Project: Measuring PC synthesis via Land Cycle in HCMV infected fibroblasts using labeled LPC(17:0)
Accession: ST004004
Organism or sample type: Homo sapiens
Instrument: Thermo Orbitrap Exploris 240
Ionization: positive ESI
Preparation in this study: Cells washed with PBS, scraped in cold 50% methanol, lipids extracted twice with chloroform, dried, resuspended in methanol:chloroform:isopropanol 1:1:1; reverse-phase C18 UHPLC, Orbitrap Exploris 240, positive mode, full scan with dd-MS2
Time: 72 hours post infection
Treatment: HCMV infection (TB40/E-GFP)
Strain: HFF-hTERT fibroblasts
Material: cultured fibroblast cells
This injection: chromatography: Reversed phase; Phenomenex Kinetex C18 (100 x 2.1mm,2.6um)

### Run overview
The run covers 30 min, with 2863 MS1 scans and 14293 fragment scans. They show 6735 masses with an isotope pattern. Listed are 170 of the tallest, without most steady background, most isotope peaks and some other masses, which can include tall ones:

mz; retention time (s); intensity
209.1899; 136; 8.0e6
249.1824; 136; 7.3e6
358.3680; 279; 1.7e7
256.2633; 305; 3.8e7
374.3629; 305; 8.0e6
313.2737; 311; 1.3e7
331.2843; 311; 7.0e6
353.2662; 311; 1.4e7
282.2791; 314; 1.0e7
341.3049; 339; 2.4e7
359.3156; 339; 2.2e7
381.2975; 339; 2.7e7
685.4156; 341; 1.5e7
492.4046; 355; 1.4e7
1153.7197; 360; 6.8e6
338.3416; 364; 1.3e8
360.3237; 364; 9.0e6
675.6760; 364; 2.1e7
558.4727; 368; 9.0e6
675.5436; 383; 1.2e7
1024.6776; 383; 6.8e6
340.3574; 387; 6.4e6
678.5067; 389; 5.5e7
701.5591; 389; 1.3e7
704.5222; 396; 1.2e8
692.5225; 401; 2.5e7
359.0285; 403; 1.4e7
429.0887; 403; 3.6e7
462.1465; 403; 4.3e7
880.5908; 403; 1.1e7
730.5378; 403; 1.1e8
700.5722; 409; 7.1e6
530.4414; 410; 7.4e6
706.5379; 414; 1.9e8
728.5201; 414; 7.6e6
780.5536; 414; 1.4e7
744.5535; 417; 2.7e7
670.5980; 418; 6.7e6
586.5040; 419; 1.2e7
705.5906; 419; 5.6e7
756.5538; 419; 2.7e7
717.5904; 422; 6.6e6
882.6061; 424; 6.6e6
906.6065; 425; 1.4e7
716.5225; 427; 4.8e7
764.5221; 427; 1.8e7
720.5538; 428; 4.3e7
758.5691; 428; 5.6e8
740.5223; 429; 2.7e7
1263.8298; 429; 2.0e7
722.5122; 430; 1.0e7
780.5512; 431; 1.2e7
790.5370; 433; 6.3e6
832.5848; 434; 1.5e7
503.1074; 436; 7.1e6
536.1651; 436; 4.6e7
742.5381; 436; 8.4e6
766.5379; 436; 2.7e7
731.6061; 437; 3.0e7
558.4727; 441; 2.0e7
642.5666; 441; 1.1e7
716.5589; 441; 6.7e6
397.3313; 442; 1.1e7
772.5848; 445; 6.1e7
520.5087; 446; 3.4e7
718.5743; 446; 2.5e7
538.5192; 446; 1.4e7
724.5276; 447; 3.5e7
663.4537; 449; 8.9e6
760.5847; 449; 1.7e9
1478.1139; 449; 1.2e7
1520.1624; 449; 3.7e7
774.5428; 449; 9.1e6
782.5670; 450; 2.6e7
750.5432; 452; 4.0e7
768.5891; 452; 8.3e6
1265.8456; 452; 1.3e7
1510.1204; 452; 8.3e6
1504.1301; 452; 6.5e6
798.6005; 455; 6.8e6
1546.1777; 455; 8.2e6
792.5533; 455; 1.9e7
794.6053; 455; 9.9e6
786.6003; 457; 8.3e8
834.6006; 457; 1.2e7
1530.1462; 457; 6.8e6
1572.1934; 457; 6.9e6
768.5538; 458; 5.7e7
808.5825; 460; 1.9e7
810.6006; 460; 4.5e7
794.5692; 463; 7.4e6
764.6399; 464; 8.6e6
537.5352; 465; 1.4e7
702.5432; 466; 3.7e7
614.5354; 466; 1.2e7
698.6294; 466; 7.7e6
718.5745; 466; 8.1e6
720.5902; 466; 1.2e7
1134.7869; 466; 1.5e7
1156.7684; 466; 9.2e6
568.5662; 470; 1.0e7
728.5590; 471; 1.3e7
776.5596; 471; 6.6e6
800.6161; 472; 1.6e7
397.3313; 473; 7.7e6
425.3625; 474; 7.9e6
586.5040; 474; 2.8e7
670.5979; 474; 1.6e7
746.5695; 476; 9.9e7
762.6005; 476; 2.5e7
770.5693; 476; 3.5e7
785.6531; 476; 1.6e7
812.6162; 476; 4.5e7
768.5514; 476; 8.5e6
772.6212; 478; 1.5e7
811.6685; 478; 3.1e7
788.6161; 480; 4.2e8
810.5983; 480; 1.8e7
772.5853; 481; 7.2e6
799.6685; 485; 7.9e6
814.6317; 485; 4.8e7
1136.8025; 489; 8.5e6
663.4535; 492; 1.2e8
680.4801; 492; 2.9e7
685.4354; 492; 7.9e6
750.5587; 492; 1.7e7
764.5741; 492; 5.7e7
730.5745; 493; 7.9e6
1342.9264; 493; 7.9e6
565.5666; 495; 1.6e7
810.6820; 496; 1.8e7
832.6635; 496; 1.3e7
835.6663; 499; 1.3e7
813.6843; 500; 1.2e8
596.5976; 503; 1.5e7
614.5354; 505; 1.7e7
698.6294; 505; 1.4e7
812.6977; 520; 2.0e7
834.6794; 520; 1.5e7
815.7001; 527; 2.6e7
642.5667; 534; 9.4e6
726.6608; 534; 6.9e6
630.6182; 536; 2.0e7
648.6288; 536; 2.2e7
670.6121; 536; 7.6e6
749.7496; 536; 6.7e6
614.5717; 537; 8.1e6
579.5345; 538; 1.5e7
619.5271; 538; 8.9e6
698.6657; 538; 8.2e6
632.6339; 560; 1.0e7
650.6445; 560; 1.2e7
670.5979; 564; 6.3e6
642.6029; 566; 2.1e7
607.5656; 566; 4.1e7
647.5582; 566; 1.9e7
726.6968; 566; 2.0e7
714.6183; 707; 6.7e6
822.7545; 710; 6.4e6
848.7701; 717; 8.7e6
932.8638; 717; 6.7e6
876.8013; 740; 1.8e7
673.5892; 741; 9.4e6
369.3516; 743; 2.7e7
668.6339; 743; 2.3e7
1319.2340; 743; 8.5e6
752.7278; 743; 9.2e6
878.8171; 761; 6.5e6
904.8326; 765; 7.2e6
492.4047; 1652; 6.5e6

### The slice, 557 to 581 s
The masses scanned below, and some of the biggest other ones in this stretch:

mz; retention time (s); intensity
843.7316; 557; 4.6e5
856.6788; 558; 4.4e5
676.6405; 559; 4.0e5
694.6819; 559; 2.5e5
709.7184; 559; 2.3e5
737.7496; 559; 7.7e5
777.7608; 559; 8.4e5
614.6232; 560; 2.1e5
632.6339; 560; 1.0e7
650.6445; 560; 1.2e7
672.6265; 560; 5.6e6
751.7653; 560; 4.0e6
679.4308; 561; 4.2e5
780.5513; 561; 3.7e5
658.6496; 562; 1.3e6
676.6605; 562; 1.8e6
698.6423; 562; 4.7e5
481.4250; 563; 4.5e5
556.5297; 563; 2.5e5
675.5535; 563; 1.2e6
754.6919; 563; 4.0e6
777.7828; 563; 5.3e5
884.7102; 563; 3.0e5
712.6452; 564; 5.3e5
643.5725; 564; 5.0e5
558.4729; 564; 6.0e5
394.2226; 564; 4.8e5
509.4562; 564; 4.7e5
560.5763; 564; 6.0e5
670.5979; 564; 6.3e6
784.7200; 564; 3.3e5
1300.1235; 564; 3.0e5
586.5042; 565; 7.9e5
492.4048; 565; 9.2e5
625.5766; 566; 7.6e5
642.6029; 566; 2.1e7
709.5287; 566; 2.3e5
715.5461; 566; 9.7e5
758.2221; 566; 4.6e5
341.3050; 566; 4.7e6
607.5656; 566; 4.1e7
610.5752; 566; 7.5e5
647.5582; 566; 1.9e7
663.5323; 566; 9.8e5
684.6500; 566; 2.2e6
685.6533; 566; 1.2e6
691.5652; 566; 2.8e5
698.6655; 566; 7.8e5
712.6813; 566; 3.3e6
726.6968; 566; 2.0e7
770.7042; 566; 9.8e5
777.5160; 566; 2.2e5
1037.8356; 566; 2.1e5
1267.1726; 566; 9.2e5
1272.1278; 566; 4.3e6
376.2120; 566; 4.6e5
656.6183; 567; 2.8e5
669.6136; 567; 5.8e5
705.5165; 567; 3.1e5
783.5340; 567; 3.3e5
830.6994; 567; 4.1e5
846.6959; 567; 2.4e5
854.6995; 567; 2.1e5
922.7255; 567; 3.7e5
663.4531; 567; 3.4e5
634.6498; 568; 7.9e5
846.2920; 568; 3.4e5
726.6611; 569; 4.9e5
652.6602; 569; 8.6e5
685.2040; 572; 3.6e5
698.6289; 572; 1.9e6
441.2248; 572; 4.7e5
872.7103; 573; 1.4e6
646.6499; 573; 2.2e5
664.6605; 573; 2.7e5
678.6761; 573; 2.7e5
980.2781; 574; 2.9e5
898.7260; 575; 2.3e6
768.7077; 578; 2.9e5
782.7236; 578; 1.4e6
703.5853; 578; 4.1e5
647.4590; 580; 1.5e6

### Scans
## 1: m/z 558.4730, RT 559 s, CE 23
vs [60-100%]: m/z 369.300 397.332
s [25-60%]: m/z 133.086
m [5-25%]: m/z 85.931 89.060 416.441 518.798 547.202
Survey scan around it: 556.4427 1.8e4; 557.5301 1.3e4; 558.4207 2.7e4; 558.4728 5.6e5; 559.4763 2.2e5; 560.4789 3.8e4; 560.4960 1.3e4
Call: The ion is C32H64NO6+.

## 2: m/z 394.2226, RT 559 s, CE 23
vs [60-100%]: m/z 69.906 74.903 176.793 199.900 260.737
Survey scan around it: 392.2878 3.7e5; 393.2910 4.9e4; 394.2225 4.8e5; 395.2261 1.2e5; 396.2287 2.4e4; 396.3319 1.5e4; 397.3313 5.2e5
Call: Best ion formula, uncertain: C21H32NO6+. This ion alone may not settle the call. Some main peaks are unassigned, so the spectrum may be mixed.

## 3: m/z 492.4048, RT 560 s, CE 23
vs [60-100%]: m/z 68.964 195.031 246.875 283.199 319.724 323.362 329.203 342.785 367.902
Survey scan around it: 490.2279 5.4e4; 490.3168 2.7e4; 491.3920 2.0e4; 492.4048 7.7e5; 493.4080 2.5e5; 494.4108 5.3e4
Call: Best ion formula, uncertain: C30H54NO4+. A better scan would help confirm this. Some main peaks are unassigned, so the spectrum may be mixed.

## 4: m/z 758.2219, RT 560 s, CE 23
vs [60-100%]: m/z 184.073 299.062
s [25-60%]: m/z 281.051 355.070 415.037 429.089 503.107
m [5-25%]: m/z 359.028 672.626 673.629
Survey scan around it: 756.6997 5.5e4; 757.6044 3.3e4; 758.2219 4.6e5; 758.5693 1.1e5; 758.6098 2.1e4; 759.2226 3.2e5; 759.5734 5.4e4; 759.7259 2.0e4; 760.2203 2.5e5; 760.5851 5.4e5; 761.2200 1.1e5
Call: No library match. Formula: undetermined.

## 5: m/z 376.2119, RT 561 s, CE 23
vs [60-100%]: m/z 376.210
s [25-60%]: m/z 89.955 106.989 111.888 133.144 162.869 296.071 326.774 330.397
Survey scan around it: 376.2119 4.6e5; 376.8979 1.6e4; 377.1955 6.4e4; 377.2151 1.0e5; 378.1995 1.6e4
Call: Best ion formula, uncertain: C21H30NO5+. A better scan would help confirm this. Some main peaks are unassigned, so the spectrum may be mixed.

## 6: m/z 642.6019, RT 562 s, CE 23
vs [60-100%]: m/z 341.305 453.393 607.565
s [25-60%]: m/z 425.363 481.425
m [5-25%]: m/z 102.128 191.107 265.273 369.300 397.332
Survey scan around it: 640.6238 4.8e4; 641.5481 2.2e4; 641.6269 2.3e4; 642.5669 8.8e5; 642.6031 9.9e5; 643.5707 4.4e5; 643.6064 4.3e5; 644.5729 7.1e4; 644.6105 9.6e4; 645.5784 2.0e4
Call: The ion is C39H80NO5+. Some main peaks are unassigned, so the spectrum may be mixed.

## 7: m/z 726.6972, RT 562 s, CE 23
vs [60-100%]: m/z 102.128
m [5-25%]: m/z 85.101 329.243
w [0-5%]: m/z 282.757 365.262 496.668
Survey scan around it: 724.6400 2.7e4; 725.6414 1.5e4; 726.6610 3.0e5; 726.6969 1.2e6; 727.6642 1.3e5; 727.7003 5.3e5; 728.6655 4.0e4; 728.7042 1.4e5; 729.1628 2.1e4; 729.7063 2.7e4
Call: Tentatively the lipid Cer 45:0;O4 (C45H91NO5, [M+H]+). A better scan would help confirm this. (p = 0.59).
Peak assignments: 85.101 C6H13+; 102.128 C6H16N+

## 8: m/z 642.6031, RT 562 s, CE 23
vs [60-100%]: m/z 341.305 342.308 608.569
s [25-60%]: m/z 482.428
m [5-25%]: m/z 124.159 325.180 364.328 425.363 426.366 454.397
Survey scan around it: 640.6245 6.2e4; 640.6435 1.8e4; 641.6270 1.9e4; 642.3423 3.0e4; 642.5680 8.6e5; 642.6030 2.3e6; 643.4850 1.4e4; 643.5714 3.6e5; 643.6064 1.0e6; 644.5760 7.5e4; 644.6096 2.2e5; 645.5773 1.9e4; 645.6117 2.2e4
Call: The ion is C39H80NO5+.

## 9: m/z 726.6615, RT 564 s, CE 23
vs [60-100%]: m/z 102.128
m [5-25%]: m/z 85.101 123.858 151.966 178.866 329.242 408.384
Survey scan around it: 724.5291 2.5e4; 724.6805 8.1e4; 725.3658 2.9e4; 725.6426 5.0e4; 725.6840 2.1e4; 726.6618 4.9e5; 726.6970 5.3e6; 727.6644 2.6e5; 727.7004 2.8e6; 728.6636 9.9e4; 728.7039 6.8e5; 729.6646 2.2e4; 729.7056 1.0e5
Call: Best ion formula, uncertain: C44H88NO6+. A better scan would help confirm this. (p = 0.81) The spectrum may be mixed.
Peak assignments: 85.101 C6H13+; 102.128 C6H16N+; 408.384 C26H50NO2+

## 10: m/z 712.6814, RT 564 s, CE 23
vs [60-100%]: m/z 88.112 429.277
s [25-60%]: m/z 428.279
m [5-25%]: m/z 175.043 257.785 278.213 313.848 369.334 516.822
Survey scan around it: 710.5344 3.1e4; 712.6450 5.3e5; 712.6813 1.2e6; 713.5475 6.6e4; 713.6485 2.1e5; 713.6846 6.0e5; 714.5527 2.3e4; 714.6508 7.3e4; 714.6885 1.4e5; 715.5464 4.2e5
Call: Best ion formula, uncertain: C44H90NO5+.

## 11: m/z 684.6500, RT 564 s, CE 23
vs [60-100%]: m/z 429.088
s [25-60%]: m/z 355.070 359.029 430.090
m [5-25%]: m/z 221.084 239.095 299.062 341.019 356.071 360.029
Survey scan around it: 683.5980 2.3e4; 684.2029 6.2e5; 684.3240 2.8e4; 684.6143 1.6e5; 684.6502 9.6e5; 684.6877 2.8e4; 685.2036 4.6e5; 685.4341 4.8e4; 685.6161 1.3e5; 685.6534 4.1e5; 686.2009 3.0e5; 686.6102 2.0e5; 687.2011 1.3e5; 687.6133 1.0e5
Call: Best ion formula, uncertain: C42H86NO5+. The call may need more than this one scan. Some main peaks are unassigned, so the spectrum may be mixed. The spectrum may be mixed.

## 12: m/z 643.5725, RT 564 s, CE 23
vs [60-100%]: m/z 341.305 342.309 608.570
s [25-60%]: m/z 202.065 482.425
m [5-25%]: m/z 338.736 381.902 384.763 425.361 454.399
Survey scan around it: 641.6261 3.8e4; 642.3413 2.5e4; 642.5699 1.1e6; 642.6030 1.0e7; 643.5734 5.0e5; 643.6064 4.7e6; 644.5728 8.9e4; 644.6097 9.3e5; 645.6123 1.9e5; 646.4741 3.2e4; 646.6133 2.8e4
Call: Best ion formula, uncertain: C38H76NO6+. What was isolated is the M+1 isotope of that ion. The spectrum may be mixed.

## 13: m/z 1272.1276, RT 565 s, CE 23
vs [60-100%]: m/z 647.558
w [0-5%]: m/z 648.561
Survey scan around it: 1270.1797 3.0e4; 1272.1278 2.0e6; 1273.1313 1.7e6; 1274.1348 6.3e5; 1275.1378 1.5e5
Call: Appears at about the same time as scan 6, and the two masses fit one molecule, C39H76O5, as [M+NH4]+ there and [2M+Na]+ here. So this ion is probably C78H152NaO10+.

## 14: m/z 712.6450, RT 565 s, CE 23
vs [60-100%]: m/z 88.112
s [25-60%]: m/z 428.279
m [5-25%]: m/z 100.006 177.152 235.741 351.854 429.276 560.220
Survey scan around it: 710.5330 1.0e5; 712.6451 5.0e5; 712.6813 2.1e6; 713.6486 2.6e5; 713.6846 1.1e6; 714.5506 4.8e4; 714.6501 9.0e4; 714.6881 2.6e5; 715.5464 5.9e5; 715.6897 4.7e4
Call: Best ion formula, uncertain: C43H86NO6+. A better scan would help confirm this. The spectrum may be mixed.

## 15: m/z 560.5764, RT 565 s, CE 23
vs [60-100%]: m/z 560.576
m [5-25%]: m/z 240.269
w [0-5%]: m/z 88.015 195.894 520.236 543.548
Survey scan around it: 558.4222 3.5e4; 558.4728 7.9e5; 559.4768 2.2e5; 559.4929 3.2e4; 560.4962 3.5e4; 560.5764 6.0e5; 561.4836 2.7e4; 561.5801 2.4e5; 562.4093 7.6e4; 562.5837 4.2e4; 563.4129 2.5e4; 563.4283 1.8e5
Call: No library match. Formula candidates: C38H74NO+ 0.71.

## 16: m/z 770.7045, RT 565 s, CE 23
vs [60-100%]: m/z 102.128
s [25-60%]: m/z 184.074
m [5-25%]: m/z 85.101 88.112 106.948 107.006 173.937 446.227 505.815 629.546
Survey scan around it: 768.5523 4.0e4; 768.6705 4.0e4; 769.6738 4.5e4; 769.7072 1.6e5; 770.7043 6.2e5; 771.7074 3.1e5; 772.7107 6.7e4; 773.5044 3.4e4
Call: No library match. Formula: undetermined.

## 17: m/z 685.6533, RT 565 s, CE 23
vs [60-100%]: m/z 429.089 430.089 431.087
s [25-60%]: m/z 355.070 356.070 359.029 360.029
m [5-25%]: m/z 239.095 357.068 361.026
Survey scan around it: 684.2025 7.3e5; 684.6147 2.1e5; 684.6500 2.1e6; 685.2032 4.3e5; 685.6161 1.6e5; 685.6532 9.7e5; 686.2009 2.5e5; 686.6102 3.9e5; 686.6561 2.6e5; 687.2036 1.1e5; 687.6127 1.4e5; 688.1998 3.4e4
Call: Reads as siloxane background ion. (p = 0.95)

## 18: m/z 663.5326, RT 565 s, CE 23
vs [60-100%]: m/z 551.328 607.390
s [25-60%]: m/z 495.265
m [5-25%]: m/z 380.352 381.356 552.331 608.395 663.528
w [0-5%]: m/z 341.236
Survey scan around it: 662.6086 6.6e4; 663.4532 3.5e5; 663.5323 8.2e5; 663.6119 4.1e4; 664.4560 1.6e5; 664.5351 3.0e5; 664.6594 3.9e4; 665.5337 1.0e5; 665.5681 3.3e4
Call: Comes out with scan 6, and the two masses fit one molecule, C39H76O5, as [M+NH4]+ there and [M+K]+ here. So this ion is probably C39H76KO5+.

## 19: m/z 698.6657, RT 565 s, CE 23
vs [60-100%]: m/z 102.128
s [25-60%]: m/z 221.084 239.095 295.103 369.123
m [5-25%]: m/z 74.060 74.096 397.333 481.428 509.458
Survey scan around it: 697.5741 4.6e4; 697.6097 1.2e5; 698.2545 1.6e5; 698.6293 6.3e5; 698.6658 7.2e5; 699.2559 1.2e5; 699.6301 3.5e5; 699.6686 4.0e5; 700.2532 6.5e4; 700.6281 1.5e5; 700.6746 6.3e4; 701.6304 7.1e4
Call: The ion is C43H88NO5+. The spectrum may be mixed.

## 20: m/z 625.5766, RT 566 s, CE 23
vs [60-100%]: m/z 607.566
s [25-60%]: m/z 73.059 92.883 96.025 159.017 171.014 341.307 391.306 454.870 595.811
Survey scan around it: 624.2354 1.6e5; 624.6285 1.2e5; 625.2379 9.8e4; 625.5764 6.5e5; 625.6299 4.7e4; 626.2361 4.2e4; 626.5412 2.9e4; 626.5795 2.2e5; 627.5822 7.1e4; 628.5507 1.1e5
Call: Best ion formula, uncertain: C39H77O5+.

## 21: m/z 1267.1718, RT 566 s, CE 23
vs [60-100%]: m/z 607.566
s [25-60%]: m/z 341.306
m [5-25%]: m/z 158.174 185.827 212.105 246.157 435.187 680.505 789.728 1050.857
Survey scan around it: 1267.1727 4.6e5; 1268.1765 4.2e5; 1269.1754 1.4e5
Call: Comes out with scan 20, and the two masses fit one molecule, C39H76O5, as [M+H]+ there and [2M+NH4]+ here. So this ion is probably C78H156NO10+.

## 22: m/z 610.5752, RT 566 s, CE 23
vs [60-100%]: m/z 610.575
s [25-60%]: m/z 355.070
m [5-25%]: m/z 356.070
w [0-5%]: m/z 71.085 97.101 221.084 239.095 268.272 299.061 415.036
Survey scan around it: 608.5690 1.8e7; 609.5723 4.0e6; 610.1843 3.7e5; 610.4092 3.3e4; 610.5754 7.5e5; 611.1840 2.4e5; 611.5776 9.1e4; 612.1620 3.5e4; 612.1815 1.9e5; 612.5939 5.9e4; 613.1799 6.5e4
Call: Reads as siloxane background ion. (p = 0.95)

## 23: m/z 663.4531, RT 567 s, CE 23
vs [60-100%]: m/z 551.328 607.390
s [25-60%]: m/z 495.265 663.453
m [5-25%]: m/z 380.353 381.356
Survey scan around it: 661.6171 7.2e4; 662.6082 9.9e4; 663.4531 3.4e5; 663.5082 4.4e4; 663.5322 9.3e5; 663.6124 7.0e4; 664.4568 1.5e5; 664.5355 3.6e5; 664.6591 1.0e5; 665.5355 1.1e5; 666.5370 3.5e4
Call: Likely Tris(2,4-di-tert-butylphenyl)phosphate, CC(C)(C)c1ccc(OP(=O)(Oc2ccc(C(C)(C)C)cc2C(C)(C)C)Oc2ccc(C(C)(C)C)cc2C(C)(C)C)c(C(C)(C)C)c1 (C42H63O4P, [M+H]+). (p = 0.78) Class: Organic phosphoric acids and derivatives. The spectrum may be mixed.
Peak assignments: 495.265 C30H40O4P+; 551.328 C34H48O4P+; 607.390 C38H56O4P+ loss of C4H8; 663.453 precursor
Structure candidates for C42H63O4P [M+H]+, most likely first: Tris(2,4-di-tert-butylphenyl)phosphate, CC(C)(C)c1ccc(OP(=O)(Oc2ccc(C(C)(C)C)cc2C(C)(C)C)Oc2ccc(C(C)(C)C)cc2C(C)(C)C)c(C(C)(C)C)c1: 78%; none of these: 22%

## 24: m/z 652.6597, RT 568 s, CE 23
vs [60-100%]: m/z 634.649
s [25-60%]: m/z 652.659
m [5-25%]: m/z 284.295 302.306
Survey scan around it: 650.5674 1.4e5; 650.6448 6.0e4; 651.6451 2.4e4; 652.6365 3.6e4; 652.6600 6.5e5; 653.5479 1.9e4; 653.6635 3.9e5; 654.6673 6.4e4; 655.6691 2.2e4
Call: [M+H]+ of Cer 42:0;O2, C42H85NO3; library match, given at the level the spectrum supports. Class: ceramide.
Peak assignments: 284.295 C18H38NO+; 302.306 C18H40NO2+; 634.649 C42H84NO2+ loss of H2O; 652.659 precursor

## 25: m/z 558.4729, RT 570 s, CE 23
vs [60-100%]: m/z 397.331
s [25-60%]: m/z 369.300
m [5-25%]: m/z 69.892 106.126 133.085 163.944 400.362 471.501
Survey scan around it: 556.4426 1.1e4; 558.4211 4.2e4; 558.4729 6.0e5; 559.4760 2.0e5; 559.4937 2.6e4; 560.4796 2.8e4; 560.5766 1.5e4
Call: Best ion formula, uncertain: C32H64NO6+.
Peak assignments: 369.300 C22H41O4+; 397.331 C24H45O4+

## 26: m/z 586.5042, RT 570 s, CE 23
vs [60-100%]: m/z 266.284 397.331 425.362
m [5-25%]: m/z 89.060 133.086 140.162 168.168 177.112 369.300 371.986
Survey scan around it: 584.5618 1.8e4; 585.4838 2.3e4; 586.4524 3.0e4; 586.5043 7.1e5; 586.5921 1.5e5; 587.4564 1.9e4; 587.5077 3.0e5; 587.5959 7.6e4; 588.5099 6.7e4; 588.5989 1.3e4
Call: The ion is C34H68NO6+. (p = 1.00). Class: Glycerolipids.
Peak assignments: 266.284 C18H36N+; 369.300 C22H41O4+; 397.331 C24H45O4+; 425.362 C26H49O4+

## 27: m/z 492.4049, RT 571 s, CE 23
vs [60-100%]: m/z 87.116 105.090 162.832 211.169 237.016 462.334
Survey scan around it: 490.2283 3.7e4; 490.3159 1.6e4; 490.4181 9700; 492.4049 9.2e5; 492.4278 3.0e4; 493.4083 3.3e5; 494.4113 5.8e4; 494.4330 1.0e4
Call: Best ion formula, uncertain: C30H54NO4+. A better scan would help confirm this. Some main peaks are unassigned, so the spectrum may be mixed.

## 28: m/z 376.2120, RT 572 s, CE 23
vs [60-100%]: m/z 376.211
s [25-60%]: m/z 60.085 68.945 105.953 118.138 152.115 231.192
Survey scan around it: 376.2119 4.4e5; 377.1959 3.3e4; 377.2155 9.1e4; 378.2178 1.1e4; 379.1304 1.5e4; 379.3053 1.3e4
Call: Best ion formula, uncertain: C21H30NO5+. A better scan would help confirm this. Some main peaks are unassigned, so the spectrum may be mixed.

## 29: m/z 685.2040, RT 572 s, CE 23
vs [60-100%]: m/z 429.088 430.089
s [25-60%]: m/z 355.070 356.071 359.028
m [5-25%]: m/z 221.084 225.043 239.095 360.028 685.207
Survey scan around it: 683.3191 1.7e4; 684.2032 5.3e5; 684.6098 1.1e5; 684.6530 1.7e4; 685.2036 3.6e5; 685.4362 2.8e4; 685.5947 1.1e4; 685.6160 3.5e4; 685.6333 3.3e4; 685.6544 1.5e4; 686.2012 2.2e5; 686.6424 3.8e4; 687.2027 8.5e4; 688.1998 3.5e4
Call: Reads as siloxane background ion. (p = 0.95)

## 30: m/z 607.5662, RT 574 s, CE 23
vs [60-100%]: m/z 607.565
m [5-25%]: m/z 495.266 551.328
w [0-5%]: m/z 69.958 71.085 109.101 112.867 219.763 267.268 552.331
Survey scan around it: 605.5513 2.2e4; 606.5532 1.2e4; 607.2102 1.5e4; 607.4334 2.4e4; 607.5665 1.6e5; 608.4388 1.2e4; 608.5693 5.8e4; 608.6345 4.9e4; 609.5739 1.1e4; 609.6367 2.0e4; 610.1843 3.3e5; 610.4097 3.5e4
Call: The ion is C39H75O4+. A better scan would help confirm this.

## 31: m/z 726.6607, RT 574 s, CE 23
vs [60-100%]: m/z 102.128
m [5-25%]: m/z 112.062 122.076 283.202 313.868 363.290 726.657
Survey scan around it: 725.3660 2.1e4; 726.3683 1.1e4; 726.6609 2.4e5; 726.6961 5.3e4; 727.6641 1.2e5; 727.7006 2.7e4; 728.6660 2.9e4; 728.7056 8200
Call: Best ion formula, uncertain: C44H88NO6+. (p = 0.74).
Peak assignments: 102.128 C6H16N+; 363.290 C23H39O3+; 726.657 precursor

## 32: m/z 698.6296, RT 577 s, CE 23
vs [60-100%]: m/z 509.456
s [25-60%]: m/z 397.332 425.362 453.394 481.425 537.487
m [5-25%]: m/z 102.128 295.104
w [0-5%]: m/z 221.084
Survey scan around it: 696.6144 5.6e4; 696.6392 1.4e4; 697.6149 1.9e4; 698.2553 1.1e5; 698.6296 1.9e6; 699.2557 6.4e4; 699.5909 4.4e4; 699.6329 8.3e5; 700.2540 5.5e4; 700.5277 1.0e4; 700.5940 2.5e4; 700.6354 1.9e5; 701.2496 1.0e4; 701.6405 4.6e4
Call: Likely formula C42H80O6 ([M+NH4]+, ion C42H84NO6+). (p = 0.99). Class: Glycerolipids.
Peak assignments: 397.332 C24H45O4+; 425.362 C26H49O4+; 453.394 C28H53O4+; 481.425 C30H57O4+; 509.456 C32H61O4+; 537.487 C34H65O4+

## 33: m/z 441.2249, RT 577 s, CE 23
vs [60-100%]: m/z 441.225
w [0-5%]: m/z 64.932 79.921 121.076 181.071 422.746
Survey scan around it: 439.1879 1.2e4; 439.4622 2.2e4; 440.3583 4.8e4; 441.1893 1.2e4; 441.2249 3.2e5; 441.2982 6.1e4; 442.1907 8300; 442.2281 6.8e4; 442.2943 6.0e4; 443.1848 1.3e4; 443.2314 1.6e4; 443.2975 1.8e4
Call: Best ion formula, uncertain: C24H34NaO6+. This ion alone may not settle the call.

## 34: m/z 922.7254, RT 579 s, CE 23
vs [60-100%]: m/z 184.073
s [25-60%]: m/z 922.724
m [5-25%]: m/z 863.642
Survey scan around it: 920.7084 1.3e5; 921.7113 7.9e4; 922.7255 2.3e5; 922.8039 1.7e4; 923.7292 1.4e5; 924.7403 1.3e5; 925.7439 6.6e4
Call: phosphatidylcholine; PC 46:4; C54H100NO8P; [M+H]+.
Peak assignments: 184.073 C5H15NO4P+; 922.724 precursor

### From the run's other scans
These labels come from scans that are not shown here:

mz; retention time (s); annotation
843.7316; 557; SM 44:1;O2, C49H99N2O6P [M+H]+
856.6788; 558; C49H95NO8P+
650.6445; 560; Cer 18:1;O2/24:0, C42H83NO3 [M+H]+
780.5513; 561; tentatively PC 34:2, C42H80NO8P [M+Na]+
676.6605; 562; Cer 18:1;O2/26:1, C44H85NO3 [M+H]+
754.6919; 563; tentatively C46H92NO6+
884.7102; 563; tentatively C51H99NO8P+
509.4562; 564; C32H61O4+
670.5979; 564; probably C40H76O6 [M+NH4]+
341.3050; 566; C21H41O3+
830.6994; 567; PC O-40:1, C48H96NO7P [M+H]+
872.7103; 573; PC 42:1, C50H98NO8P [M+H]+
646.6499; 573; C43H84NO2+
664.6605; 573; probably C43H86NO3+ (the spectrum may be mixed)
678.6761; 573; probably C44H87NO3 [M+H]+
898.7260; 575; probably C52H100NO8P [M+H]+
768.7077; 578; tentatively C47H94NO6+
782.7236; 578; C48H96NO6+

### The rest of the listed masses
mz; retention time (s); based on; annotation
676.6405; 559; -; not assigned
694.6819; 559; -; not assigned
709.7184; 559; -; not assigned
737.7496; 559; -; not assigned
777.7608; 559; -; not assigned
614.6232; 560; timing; probably [M+H-2H2O]+ of the molecule that gives 650.6445 (Cer 18:1;O2/24:0)
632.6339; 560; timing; probably [M+H-H2O]+ of the molecule that gives 650.6445 (Cer 18:1;O2/24:0)
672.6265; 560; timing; probably [M+Na]+ of the molecule that gives 650.6445 (Cer 18:1;O2/24:0)
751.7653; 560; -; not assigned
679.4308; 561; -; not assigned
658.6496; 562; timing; probably [M+H-H2O]+ of the molecule that gives 676.6605 (Cer 18:1;O2/26:1)
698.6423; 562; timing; probably [M+Na]+ of the molecule that gives 676.6605 (Cer 18:1;O2/26:1)
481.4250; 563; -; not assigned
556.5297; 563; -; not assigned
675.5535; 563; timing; probably [M+Na]+ of the molecule that gives 670.5979 (C40H76O6)
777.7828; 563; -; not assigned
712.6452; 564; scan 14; tentatively C43H86NO6+ (the spectrum may be mixed)
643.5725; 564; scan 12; perhaps an isotope peak of C38H76NO6+
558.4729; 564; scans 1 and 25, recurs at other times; probably C32H64NO6+ (perhaps background, or a peak's tail)
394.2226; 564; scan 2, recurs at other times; tentatively C21H32NO6+ (the spectrum may be mixed) (perhaps background, or a peak's tail)
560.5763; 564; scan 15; not assigned
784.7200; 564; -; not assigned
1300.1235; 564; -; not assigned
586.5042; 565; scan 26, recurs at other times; C34H68NO6+ (perhaps background, or a peak's tail)
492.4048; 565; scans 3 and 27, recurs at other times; tentatively C30H54NO4+ (the spectrum may be mixed) (perhaps background, or a peak's tail)
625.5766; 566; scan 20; tentatively C39H77O5+, which with 1267.1726 fits [M+H]+ of C39H76O5
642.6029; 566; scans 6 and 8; probably C39H80NO5+ (the spectrum may be mixed), which with 647.5582, 663.5323 and 1272.1278 fits [M+NH4]+ of C39H76O5
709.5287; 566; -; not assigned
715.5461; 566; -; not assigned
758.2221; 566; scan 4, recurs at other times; not assigned (perhaps background, or a peak's tail)
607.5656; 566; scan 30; probably C39H75O4+
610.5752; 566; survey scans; probably an isotope peak of 607.5656
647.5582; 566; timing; probably [M+Na]+ of the molecule that gives 642.6029 (C39H76O5)
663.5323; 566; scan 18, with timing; probably [M+K]+ of the molecule that gives 642.6029 (C39H76O5)
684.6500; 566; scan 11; tentatively C42H86NO5+ (the spectrum may be mixed)
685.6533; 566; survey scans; probably an isotope peak of 684.6500
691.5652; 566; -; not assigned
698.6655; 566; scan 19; probably C43H88NO5+ (the spectrum may be mixed)
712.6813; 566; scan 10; tentatively C44H90NO5+
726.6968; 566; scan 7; tentatively Cer 45:0;O4, C45H91NO5 [M+H]+
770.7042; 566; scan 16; not assigned
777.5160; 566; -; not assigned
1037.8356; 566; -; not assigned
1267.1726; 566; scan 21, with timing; probably [2M+NH4]+ of the molecule that gives 625.5766 (tentatively C39H76O5)
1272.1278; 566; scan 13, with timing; probably [2M+Na]+ of the molecule that gives 642.6029 (C39H76O5)
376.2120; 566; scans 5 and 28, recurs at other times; tentatively C21H30NO5+ (the spectrum may be mixed) (perhaps background, or a peak's tail)
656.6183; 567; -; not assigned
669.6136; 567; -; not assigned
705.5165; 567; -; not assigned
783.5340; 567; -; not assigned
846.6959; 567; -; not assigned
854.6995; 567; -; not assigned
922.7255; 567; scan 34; PC 46:4, C54H100NO8P [M+H]+
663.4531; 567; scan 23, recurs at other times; likely Tris(2,4-di-tert-butylphenyl)phosphate, C42H63O4P [M+H]+ (the spectrum may be mixed), usually a lab contaminant (perhaps background, or a peak's tail)
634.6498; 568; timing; probably [M+H-H2O]+ of the molecule that gives 652.6602 (putatively Cer 42:0;O2)
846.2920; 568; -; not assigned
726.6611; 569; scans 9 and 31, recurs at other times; tentatively C44H88NO6+ (the spectrum may be mixed) (perhaps background, or a peak's tail)
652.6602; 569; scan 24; putatively Cer 42:0;O2, C42H85NO3 [M+H]+
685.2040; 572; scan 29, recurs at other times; probably a siloxane background ion (perhaps background, or a peak's tail)
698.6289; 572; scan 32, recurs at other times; probably C42H80O6 [M+NH4]+ (perhaps background, or a peak's tail)
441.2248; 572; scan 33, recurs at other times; tentatively C24H34NaO6+ (perhaps background, or a peak's tail)
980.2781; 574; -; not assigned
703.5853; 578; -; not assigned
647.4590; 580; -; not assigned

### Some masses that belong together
- At 560 s, 4 masses probably come from one molecule, Cer 18:1;O2/24:0 (C42H83NO3): 650.6445 [M+H]+, 672.6265 [M+Na]+, 632.6339 [M+H-H2O]+ and 614.6232 [M+H-2H2O]+.
- At 562 s, 3 masses probably come from one molecule, Cer 18:1;O2/26:1 (C44H85NO3): 676.6605 [M+H]+, 698.6423 [M+Na]+ and 658.6496 [M+H-H2O]+.
- At 564 s, 2 masses probably come from one molecule, C40H76O6: 670.5979 [M+NH4]+ and 675.5535 [M+Na]+.
- At 566 s, 4 masses probably come from one molecule, C39H76O5: 642.6029 [M+NH4]+, 647.5582 [M+Na]+, 663.5323 [M+K]+ and 1272.1278 [2M+Na]+.
- At 566 s, 2 masses probably come from one molecule, C39H76O5: 625.5766 [M+H]+ and 1267.1726 [2M+NH4]+.
- At 569 s, 2 masses probably come from one molecule, putatively Cer 42:0;O2 (C42H85NO3): 652.6602 [M+H]+ and 634.6498 [M+H-H2O]+.